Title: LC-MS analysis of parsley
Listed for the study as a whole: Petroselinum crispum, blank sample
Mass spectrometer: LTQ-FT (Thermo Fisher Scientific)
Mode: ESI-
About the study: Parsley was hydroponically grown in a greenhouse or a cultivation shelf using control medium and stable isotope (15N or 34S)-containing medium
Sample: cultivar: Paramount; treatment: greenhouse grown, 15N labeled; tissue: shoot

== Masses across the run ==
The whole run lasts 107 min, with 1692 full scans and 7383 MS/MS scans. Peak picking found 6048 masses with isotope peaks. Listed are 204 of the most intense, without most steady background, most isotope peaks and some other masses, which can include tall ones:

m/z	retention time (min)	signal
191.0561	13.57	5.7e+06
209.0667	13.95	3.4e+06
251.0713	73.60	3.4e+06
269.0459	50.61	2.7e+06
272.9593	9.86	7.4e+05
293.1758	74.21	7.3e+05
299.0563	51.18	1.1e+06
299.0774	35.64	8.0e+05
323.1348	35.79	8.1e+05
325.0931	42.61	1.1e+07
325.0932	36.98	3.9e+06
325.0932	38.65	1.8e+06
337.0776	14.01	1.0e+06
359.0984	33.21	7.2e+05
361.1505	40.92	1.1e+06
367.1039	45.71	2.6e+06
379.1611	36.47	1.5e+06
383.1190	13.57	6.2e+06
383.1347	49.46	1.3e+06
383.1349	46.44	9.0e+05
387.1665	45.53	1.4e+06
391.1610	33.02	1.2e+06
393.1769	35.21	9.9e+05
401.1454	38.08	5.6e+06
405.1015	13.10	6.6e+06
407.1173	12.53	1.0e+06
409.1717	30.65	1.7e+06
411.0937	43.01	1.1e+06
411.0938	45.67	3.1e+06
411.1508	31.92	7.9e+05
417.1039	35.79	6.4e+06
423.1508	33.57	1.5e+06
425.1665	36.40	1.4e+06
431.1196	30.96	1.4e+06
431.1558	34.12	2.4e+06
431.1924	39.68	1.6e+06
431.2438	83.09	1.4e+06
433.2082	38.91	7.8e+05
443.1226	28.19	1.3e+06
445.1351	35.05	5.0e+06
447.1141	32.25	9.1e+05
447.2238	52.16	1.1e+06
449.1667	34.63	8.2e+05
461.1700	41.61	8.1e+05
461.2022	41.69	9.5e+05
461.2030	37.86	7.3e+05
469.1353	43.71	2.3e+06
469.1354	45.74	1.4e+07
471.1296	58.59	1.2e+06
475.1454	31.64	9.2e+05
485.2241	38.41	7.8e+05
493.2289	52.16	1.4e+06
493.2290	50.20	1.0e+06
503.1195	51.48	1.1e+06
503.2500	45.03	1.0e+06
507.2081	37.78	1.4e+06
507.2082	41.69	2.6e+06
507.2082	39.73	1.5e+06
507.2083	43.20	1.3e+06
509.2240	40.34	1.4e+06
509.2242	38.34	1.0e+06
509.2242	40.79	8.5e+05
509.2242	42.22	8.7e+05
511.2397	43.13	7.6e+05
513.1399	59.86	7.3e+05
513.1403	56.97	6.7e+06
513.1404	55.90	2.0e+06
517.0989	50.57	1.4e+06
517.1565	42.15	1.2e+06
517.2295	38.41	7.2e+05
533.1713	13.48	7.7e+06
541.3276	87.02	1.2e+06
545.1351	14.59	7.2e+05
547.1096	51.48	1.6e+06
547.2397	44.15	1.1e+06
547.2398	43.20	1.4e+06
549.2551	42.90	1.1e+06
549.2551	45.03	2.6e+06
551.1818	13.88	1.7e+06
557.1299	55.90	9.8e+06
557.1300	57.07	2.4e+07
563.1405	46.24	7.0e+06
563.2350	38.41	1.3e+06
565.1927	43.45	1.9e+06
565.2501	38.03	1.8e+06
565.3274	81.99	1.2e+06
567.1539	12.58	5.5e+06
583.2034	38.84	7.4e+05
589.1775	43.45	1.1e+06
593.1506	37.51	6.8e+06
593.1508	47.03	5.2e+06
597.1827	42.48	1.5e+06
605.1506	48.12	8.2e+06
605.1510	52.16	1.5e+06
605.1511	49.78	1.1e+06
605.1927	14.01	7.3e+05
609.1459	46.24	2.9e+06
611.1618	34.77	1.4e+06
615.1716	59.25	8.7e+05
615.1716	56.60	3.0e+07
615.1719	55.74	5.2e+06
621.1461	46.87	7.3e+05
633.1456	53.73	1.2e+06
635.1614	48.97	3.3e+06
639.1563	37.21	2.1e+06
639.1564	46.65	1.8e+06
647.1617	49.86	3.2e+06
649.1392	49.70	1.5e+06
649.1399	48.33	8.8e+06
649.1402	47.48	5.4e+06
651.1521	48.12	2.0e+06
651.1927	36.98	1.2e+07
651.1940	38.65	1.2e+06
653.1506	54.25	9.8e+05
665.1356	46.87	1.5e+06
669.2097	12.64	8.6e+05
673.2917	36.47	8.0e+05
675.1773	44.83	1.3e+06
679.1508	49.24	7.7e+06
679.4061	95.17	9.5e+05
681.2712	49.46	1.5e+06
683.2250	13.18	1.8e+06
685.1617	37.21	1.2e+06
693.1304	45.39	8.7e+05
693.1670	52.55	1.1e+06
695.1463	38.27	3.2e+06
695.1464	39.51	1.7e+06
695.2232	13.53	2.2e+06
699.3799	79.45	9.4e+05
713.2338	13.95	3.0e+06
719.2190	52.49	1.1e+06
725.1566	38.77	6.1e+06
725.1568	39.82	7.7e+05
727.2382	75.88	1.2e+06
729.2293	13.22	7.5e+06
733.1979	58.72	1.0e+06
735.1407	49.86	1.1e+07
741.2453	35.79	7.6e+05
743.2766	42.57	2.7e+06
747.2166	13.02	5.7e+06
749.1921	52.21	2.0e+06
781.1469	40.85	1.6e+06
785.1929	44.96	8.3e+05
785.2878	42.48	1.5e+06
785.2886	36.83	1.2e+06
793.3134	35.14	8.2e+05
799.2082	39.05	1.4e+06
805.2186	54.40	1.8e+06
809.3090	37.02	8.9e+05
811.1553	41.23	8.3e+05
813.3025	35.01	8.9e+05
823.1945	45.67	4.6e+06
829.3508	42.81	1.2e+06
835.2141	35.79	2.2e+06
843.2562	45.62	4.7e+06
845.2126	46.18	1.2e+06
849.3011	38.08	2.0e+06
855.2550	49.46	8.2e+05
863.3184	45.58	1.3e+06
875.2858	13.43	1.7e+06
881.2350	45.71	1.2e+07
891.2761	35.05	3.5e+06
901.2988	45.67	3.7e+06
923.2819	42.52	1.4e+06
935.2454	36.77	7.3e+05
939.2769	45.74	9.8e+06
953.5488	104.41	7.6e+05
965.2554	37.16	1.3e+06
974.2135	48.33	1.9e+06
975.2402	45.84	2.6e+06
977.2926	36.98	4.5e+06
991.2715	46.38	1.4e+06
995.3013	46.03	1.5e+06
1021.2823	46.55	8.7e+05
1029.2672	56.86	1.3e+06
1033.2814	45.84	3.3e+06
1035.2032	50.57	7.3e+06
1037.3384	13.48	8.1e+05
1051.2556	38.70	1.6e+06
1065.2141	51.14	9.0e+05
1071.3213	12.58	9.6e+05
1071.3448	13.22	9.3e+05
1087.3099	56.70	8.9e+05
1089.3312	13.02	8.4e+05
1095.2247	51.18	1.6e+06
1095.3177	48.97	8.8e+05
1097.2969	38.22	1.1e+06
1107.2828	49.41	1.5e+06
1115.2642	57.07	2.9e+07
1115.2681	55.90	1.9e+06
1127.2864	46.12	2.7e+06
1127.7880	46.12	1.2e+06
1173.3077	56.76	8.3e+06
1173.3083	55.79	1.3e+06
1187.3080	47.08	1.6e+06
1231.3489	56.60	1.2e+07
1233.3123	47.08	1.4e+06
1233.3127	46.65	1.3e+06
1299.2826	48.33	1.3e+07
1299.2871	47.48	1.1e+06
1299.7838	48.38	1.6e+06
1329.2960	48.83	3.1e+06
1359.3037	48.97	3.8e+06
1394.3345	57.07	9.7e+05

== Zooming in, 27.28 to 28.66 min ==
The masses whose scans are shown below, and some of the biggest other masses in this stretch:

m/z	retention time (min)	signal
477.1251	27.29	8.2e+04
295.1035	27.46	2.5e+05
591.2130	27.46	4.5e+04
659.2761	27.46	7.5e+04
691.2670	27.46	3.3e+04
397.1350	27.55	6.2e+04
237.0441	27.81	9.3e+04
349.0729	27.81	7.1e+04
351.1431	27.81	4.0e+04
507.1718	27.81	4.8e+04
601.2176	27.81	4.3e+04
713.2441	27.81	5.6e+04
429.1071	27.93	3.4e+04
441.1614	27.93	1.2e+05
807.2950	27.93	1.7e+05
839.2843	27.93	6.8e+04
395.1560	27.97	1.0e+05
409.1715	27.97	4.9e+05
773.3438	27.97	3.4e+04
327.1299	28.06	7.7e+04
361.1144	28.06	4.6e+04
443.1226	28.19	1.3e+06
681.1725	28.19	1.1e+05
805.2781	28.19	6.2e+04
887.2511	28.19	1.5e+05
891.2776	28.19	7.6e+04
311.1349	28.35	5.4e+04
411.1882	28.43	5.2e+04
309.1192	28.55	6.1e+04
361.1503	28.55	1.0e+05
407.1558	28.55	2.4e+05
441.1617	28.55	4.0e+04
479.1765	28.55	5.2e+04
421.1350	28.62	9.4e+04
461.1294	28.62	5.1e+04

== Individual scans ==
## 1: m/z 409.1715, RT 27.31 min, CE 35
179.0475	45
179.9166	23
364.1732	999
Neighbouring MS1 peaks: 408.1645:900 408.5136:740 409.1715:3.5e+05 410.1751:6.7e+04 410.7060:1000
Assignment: Ion formula probably C17H29O11-. (p = 0.64)

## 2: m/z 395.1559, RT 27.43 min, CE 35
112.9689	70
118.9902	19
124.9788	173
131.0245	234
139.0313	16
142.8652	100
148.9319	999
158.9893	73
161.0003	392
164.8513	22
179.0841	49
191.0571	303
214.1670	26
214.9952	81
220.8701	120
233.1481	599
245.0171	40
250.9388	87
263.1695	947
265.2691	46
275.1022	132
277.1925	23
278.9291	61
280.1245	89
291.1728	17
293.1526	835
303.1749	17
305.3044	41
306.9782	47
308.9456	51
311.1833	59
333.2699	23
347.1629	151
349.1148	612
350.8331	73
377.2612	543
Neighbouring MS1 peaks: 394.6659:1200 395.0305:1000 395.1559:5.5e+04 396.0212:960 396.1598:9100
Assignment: Ion formula probably C16H27O11-. Another ion of the same compound would help confirm this. Much of the strong signal is not assigned to this ion.

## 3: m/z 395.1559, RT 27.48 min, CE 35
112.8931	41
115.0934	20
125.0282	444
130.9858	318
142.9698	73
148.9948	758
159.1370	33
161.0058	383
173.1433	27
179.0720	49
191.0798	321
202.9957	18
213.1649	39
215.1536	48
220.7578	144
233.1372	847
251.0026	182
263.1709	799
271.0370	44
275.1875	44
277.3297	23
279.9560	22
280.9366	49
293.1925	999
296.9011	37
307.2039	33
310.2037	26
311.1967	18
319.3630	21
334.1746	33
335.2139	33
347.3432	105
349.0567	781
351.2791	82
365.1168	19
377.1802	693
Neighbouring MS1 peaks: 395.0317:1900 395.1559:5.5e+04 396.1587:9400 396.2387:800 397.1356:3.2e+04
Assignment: Ion formula probably C16H27O11-. Another ion of the same compound would help confirm this. Much of the strong signal is not assigned to this ion.

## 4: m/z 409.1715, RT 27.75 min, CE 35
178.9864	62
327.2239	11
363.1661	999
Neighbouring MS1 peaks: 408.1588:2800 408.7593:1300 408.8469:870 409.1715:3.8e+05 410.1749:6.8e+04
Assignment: Ion formula C17H29O11-; adduct and structure open. (p = 0.92).
Annotated peaks: 363.1661 C16H27O9- (CH2O2 lost)

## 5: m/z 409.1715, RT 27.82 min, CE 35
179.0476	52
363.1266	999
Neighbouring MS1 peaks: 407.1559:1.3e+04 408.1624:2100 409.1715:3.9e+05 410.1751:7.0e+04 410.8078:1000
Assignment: Ion formula C17H29O11-; adduct and structure open. A better scan would help confirm this.

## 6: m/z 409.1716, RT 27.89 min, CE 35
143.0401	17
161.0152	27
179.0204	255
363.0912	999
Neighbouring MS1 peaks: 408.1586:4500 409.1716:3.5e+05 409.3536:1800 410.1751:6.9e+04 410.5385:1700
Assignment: Ion formula C17H29O11-; adduct and structure open. A better scan would help confirm this. Much of the strong signal is not assigned to this ion.

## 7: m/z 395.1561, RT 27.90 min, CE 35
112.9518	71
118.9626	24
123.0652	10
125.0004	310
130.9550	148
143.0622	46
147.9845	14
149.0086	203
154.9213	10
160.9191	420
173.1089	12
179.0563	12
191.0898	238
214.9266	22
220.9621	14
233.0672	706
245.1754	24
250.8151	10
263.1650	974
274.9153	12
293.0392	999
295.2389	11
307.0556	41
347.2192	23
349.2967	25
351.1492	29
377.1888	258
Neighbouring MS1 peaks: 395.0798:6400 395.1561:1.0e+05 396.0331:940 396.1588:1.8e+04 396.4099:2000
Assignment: Ion formula probably C16H27O11-. A better scan would help confirm this. Much of the strong signal is not assigned to this ion.

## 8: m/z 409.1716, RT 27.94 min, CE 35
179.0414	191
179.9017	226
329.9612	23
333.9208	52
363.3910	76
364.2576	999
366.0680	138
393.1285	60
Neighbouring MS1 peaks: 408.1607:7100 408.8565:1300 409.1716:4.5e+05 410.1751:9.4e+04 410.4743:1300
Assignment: Ion formula C17H29O11-; adduct and structure open. A better scan would help confirm this. Much of the strong signal is not assigned to this ion.

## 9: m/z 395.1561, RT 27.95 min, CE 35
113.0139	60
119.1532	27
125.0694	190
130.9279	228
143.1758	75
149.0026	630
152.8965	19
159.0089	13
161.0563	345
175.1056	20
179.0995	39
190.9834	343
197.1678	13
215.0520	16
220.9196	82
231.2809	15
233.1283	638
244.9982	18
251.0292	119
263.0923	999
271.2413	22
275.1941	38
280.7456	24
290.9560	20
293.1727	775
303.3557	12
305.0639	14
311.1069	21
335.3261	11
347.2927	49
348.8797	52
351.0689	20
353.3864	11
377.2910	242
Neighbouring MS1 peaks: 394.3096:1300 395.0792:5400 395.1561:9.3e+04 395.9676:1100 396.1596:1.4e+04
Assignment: Ion formula probably C16H27O11-. A better scan would help confirm this. Much of the strong signal is not assigned to this ion.

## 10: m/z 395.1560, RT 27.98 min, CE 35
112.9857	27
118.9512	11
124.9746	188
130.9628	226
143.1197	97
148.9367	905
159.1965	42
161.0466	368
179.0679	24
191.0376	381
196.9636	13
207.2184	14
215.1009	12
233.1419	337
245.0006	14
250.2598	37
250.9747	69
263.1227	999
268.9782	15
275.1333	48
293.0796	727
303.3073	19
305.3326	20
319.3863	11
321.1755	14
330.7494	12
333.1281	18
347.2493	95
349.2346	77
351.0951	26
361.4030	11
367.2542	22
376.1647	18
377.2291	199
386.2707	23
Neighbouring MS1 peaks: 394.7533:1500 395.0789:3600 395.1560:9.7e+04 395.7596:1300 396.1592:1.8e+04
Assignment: Ion formula probably C16H27O11-. A better scan would help confirm this. Much of the strong signal is not assigned to this ion.

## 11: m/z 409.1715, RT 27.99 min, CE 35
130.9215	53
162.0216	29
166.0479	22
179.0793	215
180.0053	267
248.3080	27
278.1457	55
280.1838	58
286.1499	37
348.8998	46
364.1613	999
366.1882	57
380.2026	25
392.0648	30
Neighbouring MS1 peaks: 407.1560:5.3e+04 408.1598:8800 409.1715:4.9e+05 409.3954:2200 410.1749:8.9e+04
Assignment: Ion formula C17H29O11-; adduct and structure open. A better scan would help confirm this. Much of the strong signal is not assigned to this ion.

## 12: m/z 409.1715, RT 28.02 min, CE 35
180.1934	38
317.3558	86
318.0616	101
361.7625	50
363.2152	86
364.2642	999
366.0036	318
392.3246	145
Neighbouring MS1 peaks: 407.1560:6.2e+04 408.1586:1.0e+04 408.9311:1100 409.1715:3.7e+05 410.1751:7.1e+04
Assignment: Ion formula C17H29O11-; adduct and structure open. A better scan would help confirm this. Much of the strong signal is not assigned to this ion.

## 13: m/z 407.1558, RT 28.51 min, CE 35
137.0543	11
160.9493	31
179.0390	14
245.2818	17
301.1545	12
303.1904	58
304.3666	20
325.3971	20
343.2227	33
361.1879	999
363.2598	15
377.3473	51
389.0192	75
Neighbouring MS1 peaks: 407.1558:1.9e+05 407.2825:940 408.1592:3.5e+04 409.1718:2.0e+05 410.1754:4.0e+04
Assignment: Ion formula C17H27O11-; adduct and structure open. A better scan would help confirm this. Much of the strong signal is not assigned to this ion.

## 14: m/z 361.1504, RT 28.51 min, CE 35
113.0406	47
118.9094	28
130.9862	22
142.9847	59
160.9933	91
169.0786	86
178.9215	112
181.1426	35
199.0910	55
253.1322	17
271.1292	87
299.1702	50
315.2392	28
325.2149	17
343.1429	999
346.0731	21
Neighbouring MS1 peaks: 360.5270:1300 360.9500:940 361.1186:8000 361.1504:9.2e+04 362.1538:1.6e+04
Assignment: Ion formula probably C16H25O9-. Another ion of the same compound would help confirm this.

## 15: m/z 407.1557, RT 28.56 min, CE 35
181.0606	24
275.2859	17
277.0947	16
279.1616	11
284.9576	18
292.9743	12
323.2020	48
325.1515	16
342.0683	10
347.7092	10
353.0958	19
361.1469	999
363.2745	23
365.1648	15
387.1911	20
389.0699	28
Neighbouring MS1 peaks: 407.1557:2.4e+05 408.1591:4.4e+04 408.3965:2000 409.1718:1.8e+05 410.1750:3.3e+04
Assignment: Ion formula probably C17H27O11-.

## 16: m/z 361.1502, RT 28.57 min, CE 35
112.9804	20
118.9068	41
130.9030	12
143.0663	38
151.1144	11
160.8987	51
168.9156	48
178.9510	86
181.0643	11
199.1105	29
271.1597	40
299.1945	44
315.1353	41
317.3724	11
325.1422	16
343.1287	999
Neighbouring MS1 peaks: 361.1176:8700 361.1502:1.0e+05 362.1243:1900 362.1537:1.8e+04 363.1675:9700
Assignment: Ion formula probably C16H25O9-. Another ion of the same compound would help confirm this. Much of the strong signal is not assigned to this ion.

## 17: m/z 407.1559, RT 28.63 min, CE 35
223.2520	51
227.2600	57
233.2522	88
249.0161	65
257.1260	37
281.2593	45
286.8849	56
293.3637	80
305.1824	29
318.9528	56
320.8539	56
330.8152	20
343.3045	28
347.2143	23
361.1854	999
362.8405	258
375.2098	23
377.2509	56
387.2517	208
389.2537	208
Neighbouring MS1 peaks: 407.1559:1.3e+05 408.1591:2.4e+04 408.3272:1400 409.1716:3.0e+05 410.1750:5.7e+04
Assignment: Ion formula C17H27O11-; adduct and structure open. A better scan would help confirm this. Much of the strong signal is not assigned to this ion.

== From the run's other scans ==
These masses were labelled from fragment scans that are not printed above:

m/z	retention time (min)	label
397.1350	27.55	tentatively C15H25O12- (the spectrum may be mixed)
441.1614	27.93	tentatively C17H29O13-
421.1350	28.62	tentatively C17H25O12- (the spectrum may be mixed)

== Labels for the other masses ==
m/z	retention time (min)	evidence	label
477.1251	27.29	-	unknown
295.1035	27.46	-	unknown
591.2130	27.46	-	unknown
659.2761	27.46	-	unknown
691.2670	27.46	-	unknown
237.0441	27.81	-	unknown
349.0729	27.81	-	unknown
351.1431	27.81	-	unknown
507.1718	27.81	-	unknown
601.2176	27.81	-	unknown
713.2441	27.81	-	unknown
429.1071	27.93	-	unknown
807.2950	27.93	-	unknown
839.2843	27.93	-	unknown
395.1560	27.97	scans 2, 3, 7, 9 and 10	tentatively C16H27O11- (the spectrum may be mixed)
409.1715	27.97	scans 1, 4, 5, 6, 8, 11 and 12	tentatively C17H29O11-
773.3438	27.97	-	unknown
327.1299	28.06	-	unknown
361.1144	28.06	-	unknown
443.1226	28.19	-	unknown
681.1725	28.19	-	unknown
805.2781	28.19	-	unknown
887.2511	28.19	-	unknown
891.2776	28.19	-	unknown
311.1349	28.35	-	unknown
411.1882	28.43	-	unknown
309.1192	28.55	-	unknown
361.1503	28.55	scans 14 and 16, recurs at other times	tentatively C16H25O9- (perhaps background, or a peak's tail)
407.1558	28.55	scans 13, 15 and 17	probably C17H27O11- (the spectrum may be mixed)
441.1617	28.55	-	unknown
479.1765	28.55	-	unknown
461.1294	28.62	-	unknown